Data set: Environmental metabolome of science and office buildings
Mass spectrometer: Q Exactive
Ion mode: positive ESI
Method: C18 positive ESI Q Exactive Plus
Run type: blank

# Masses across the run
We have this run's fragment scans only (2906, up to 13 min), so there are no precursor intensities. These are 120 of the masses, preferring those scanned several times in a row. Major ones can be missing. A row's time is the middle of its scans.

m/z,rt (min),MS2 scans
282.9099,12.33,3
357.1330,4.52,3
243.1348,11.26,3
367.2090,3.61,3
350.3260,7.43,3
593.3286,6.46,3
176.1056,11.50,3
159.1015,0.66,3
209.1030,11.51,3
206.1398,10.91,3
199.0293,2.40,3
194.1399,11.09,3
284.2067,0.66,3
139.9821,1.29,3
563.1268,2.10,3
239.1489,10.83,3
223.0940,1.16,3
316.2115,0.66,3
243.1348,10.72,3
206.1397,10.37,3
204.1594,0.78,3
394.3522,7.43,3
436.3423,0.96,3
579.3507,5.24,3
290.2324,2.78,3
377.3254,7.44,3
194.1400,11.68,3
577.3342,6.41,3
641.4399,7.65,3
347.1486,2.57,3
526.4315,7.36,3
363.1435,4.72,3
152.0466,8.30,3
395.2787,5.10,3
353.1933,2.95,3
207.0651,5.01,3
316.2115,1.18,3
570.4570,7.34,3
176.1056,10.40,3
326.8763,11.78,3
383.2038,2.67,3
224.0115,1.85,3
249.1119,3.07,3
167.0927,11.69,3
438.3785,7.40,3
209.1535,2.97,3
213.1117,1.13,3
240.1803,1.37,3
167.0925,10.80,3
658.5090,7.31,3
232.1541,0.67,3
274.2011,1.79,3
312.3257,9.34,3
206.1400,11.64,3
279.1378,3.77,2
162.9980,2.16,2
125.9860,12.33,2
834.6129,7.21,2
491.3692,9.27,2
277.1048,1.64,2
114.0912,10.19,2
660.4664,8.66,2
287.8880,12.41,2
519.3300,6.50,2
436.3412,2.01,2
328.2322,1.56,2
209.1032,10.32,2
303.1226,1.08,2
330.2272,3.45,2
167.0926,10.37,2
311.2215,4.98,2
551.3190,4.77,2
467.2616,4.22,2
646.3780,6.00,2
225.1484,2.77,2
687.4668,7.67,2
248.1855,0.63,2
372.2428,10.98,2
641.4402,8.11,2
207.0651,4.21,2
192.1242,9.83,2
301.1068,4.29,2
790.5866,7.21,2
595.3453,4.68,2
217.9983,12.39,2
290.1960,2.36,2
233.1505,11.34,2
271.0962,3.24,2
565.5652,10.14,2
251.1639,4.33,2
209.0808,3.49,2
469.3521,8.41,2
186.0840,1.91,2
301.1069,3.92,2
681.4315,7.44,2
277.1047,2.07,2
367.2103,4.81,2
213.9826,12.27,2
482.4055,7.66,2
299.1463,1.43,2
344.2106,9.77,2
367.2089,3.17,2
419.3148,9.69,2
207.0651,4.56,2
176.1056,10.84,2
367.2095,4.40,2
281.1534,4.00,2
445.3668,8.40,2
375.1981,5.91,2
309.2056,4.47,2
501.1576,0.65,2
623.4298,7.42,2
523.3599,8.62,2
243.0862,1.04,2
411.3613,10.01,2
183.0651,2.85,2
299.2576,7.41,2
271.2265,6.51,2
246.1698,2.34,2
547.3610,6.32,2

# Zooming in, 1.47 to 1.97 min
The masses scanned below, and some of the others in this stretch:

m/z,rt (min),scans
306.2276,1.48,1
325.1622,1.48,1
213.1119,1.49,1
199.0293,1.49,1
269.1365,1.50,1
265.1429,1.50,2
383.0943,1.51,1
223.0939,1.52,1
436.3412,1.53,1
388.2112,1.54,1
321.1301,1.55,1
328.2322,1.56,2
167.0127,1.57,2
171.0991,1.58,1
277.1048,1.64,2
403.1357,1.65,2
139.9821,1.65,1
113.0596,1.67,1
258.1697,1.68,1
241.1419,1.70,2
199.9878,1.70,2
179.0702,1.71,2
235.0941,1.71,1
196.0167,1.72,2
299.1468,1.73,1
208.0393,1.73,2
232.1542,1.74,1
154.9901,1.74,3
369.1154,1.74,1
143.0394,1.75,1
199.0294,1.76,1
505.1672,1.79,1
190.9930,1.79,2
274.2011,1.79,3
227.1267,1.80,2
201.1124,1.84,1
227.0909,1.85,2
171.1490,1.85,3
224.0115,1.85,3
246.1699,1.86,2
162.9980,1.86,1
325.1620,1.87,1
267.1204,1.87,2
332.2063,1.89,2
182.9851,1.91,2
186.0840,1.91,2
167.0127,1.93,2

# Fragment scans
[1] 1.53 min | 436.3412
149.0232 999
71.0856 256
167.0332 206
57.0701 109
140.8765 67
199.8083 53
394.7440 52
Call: Likely formula C26H42O4 ([M+NH4]+, ion C26H46NO4+). Estimated probability 0.92. Class: Benzene and substituted derivatives.
Candidates for C26H42O4 [M+NH4]+, with the chance of each: 11% Dinonyl phthalate, CCCCCCCCCOC(=O)c1ccccc1C(=O)OCCCCCCCCC; 5% Octyl decyl phthalate, CCCCCCCCCCOC(=O)c1ccccc1C(=O)OCCCCCCCC; 4% 1-O-heptyl 2-O-undecyl benzene-1,2-dicarboxylate, CCCCCCCCCCCOC(=O)c1ccccc1C(=O)OCCCCCCC; 3% bis(2-ethylheptyl) benzene-1,2-dicarboxylate, CCCCCC(CC)COC(=O)c1ccccc1C(=O)OCC(CC)CCCCC; 77% none of these
Assigned peaks: 167.0332: C8H7O4+; 149.0232: C8H5O3+; 71.0856: C5H11+; 57.0701: C4H9+

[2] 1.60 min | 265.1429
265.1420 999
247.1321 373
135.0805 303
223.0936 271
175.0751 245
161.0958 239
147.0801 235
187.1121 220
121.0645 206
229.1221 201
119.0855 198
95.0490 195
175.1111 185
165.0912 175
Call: Likely formula C15H20O4 ([M+H]+, ion C15H21O4+). Estimated probability 0.83.
Assigned peaks: 265.1420: C15H21O4+ precursor; 247.1321: C15H19O3+; 229.1221: C15H17O2+; 187.1121: C13H15O+; 175.1111: C12H15O+; 175.0751: C11H11O2+; 165.0912: C10H13O2+; 161.0958: C11H13O+; 147.0801: C10H11O+; 135.0805: C9H11O+; 121.0645: C8H9O+; 119.0855: C9H11+; 95.0490: C6H7O+

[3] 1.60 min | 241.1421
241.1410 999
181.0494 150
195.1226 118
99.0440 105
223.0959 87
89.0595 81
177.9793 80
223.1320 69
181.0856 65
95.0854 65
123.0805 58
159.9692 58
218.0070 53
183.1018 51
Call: Losses from the precursor: H2O to 223.1320, C6H10O4 to 95.0854. Small ions: 123.0805 C8H11O+, 99.0440 C5H7O2+, 95.0854 C7H11+, 89.0595 C4H9O2+. Commonly read as 89.0595 (polyethylene glycol unit), though other structures fit.

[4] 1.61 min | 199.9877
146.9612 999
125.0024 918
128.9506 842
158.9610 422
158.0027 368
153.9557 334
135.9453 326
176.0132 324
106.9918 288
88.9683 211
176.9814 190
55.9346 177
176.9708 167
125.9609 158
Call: Probably not a sample metabolite as such: iron adduct ion, FeC5H8N2O3+. Estimated probability 0.95.

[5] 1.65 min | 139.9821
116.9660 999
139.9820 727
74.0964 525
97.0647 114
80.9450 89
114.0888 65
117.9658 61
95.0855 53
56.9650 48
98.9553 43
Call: Likely inorganic or metal-containing ion. This scan alone may not settle the call. Estimated probability 0.78.

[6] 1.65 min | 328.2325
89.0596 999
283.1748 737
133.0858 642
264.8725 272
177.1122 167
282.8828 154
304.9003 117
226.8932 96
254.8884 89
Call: Best ion formula, uncertain: C14H34NO7+. Estimated probability 0.71. Class: Organooxygen compounds.
Candidates for C14H30O7 [M+NH4]+, with the chance of each: 28% CCOCCOCCOCCOCCOCCOCCO; 7% CCC(O)COCCOCCOCCOCCOCCO; 65% none of these
Assigned peaks: 283.1748: C12H27O7+; 177.1122: C8H17O4+; 133.0858: C6H13O3+; 89.0596: C4H9O2+

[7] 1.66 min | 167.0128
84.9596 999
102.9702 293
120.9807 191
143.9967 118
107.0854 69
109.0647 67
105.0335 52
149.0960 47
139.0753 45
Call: Likely inorganic or metal-containing ion. Estimated probability 0.80.

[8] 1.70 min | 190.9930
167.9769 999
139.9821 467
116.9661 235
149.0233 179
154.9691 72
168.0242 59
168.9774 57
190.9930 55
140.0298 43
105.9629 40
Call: Likely inorganic or metal-containing ion. Estimated probability 0.80.

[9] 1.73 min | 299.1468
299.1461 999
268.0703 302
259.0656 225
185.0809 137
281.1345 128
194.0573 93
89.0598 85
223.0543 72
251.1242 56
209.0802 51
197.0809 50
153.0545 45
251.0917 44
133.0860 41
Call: Best ion formula, uncertain: C13H24NaO6+.

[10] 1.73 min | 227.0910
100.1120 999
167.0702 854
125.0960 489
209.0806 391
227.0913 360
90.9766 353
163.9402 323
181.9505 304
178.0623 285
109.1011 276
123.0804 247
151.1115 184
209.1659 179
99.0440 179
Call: Likely formula C11H14O5 ([M+H]+, ion C11H15O5+). Estimated probability 0.76.
Assigned peaks: 227.0913: C11H15O5+ precursor; 209.0806: C11H13O4+; 178.0623: C10H10O3+•; 167.0702: C9H11O3+; 123.0804: C8H11O+; 109.1011: C8H13+; 99.0440: C5H7O2+

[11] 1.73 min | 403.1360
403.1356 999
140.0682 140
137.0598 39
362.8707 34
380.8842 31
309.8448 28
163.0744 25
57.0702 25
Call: Best ion formula, uncertain: C19H24NaO8+. This ion alone may not settle the call.

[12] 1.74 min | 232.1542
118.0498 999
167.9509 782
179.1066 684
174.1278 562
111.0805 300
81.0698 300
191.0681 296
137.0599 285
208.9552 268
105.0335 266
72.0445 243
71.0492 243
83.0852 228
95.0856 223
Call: Best ion formula, uncertain: C11H22NO4+. Estimated probability 0.81.
Assigned peaks: 179.1066: C11H15O2+; 137.0599: C8H9O2+; 111.0805: C7H11O+; 105.0335: C7H5O+; 95.0856: C7H11+; 83.0852: C6H11+; 81.0698: C6H9+; 71.0492: C4H7O+

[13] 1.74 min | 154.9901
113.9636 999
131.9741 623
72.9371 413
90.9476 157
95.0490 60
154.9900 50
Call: Likely inorganic or metal-containing ion. Estimated probability 0.80.

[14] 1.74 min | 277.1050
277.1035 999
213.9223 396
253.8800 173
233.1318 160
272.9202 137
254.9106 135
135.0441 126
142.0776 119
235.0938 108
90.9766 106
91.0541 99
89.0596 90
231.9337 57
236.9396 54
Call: Best ion formula, uncertain: C13H18NaO5+. This scan alone may not settle the call.

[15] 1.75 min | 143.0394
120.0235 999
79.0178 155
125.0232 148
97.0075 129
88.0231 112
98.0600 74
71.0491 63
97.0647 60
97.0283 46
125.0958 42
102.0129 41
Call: Small ions: 98.0600 C5H8NO+, 97.0647 C6H9O+, 71.0491 C4H7O+.

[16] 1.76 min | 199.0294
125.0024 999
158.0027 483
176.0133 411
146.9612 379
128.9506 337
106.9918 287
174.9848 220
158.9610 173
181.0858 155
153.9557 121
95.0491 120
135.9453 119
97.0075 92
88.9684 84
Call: No annotation.

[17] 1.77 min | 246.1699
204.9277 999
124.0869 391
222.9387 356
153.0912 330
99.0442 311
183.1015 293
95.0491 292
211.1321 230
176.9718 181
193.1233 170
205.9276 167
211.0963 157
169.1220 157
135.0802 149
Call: Ion formula C12H24NO4+; adduct and structure open. This scan alone may not settle the call.

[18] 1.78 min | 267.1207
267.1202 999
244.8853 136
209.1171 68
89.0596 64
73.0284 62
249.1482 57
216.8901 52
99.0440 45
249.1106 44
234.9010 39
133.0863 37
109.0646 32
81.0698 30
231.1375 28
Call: Likely formula C12H20O5 ([M+Na]+, ion C12H20NaO5+). This scan alone may not settle the call. Estimated probability 0.77.
Assigned peaks: 267.1202: C12H20NaO5+ precursor; 209.1171: C12H17O3+; 133.0863: C6H13O3+; 109.0646: C7H9O+; 99.0440: C5H7O2+; 89.0596: C4H9O2+; 81.0698: C6H9+; 73.0284: C3H5O2+

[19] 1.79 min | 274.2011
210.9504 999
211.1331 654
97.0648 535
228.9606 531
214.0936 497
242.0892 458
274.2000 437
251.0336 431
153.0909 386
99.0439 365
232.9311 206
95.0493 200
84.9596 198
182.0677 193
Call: Likely formula C14H24O4 ([M+NH4]+, ion C14H28NO4+).

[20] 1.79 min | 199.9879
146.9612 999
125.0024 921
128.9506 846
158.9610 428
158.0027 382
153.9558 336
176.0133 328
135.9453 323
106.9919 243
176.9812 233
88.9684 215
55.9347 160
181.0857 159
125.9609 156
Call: Probably not a sample metabolite as such: iron adduct ion, FeC5H8N2O3+. Estimated probability 0.95.

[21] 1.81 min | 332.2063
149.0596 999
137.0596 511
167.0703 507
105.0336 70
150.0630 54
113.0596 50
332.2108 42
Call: Likely formula C16H26O6 ([M+NH4]+, ion C16H30NO6+). This scan alone may not settle the call. Estimated probability 0.72.
Assigned peaks: 167.0703: C9H11O3+; 149.0596: C9H9O2+; 137.0596: C8H9O2+; 113.0596: C6H9O2+; 105.0336: C7H5O+

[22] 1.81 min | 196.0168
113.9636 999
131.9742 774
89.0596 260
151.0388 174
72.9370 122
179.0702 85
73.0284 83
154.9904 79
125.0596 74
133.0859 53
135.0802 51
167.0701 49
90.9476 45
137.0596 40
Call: Probably not a sample metabolite as such: iron adduct ion, FeC6H10N3O+. Estimated probability 0.52.

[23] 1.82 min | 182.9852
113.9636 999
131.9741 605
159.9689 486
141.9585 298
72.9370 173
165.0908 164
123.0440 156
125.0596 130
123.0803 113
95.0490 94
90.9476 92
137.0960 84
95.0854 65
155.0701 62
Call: Probably not a sample metabolite as such: iron adduct ion, FeC5H7N2O2+. This scan alone may not settle the call. Estimated probability 0.86.

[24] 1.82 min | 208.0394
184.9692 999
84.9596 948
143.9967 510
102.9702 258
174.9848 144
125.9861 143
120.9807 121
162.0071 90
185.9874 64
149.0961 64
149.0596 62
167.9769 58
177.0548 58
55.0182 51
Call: Small ions: 55.0182 C3H3O+.

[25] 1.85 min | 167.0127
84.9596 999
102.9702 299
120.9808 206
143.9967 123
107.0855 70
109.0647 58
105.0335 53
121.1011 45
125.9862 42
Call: Likely inorganic or metal-containing ion. Estimated probability 0.80.

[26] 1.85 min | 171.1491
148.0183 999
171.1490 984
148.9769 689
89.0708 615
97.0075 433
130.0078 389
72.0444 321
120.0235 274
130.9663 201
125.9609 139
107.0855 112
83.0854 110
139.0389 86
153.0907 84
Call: Ion formula C9H19N2O+; adduct and structure open. This scan alone may not settle the call. Some main peaks are unassigned, so the spectrum may be mixed.

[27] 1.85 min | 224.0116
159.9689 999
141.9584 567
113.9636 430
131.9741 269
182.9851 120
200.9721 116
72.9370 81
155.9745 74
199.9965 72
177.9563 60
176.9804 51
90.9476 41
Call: Likely inorganic or metal-containing ion. Estimated probability 0.80.

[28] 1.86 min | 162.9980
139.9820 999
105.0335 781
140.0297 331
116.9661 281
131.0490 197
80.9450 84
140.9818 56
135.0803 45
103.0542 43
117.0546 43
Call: Likely inorganic or metal-containing ion. This scan alone may not settle the call. Estimated probability 0.78.

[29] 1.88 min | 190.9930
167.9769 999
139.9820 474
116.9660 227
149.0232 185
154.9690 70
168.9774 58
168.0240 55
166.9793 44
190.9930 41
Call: Likely inorganic or metal-containing ion. Estimated probability 0.80.

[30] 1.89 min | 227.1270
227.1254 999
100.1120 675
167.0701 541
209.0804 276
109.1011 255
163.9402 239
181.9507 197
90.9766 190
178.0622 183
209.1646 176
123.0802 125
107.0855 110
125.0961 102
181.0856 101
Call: Losses from the precursor: C2H6O to 181.0856. Small ions: 123.0802 C8H11O+, 109.1011 C8H13+, 107.0855 C8H11+.

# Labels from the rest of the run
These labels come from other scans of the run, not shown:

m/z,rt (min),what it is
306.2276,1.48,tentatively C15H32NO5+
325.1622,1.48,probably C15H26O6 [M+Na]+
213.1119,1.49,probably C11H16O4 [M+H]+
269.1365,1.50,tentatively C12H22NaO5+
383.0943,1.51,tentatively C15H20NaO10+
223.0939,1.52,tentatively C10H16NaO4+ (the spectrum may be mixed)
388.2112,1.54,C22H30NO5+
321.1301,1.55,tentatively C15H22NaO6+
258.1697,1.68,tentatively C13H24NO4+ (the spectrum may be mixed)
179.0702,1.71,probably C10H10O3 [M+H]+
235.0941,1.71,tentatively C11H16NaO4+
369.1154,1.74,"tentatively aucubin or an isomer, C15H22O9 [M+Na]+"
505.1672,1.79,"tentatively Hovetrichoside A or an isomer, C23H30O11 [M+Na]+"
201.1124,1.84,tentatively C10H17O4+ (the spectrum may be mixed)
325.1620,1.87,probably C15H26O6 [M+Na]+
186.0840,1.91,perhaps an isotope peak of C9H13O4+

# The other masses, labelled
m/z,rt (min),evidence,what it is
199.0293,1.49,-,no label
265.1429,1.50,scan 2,probably C15H20O4 [M+H]+
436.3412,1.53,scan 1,probably C26H42O4 [M+NH4]+
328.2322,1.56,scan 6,tentatively C14H34NO7+
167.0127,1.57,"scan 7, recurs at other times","probably an inorganic or metal-containing ion (perhaps background, or a peak's tail)"
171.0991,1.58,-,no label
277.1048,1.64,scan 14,tentatively C13H18NaO5+
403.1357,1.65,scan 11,tentatively C19H24NaO8+
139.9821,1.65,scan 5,probably an inorganic or metal-containing ion
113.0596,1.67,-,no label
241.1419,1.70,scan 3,no label
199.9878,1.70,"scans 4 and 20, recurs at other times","probably an iron adduct ion (perhaps background, or a peak's tail)"
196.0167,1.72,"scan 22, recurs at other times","probably an iron adduct ion (perhaps background, or a peak's tail)"
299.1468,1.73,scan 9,tentatively C13H24NaO6+
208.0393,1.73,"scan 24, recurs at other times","no label (perhaps background, or a peak's tail)"
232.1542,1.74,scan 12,tentatively C11H22NO4+
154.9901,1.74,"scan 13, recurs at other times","probably an inorganic or metal-containing ion (perhaps background, or a peak's tail)"
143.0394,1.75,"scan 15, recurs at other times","no label (perhaps background, or a peak's tail)"
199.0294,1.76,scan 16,no label
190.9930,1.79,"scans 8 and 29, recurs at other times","probably an inorganic or metal-containing ion (perhaps background, or a peak's tail)"
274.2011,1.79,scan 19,probably C14H24O4 [M+NH4]+
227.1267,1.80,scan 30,no label
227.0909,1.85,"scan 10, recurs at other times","probably C11H14O5 [M+H]+ (perhaps background, or a peak's tail)"
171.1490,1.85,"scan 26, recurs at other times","probably C9H19N2O+ (the spectrum may be mixed) (perhaps background, or a peak's tail)"
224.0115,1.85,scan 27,probably an inorganic or metal-containing ion
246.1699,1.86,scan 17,probably C12H24NO4+
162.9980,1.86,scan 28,probably an inorganic or metal-containing ion
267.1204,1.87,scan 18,probably C12H20O5 [M+Na]+
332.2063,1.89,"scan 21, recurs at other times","probably C16H26O6 [M+NH4]+ (perhaps background, or a peak's tail)"
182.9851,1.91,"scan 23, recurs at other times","probably an iron adduct ion (perhaps background, or a peak's tail)"
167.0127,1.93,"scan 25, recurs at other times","probably an inorganic or metal-containing ion (perhaps background, or a peak's tail)"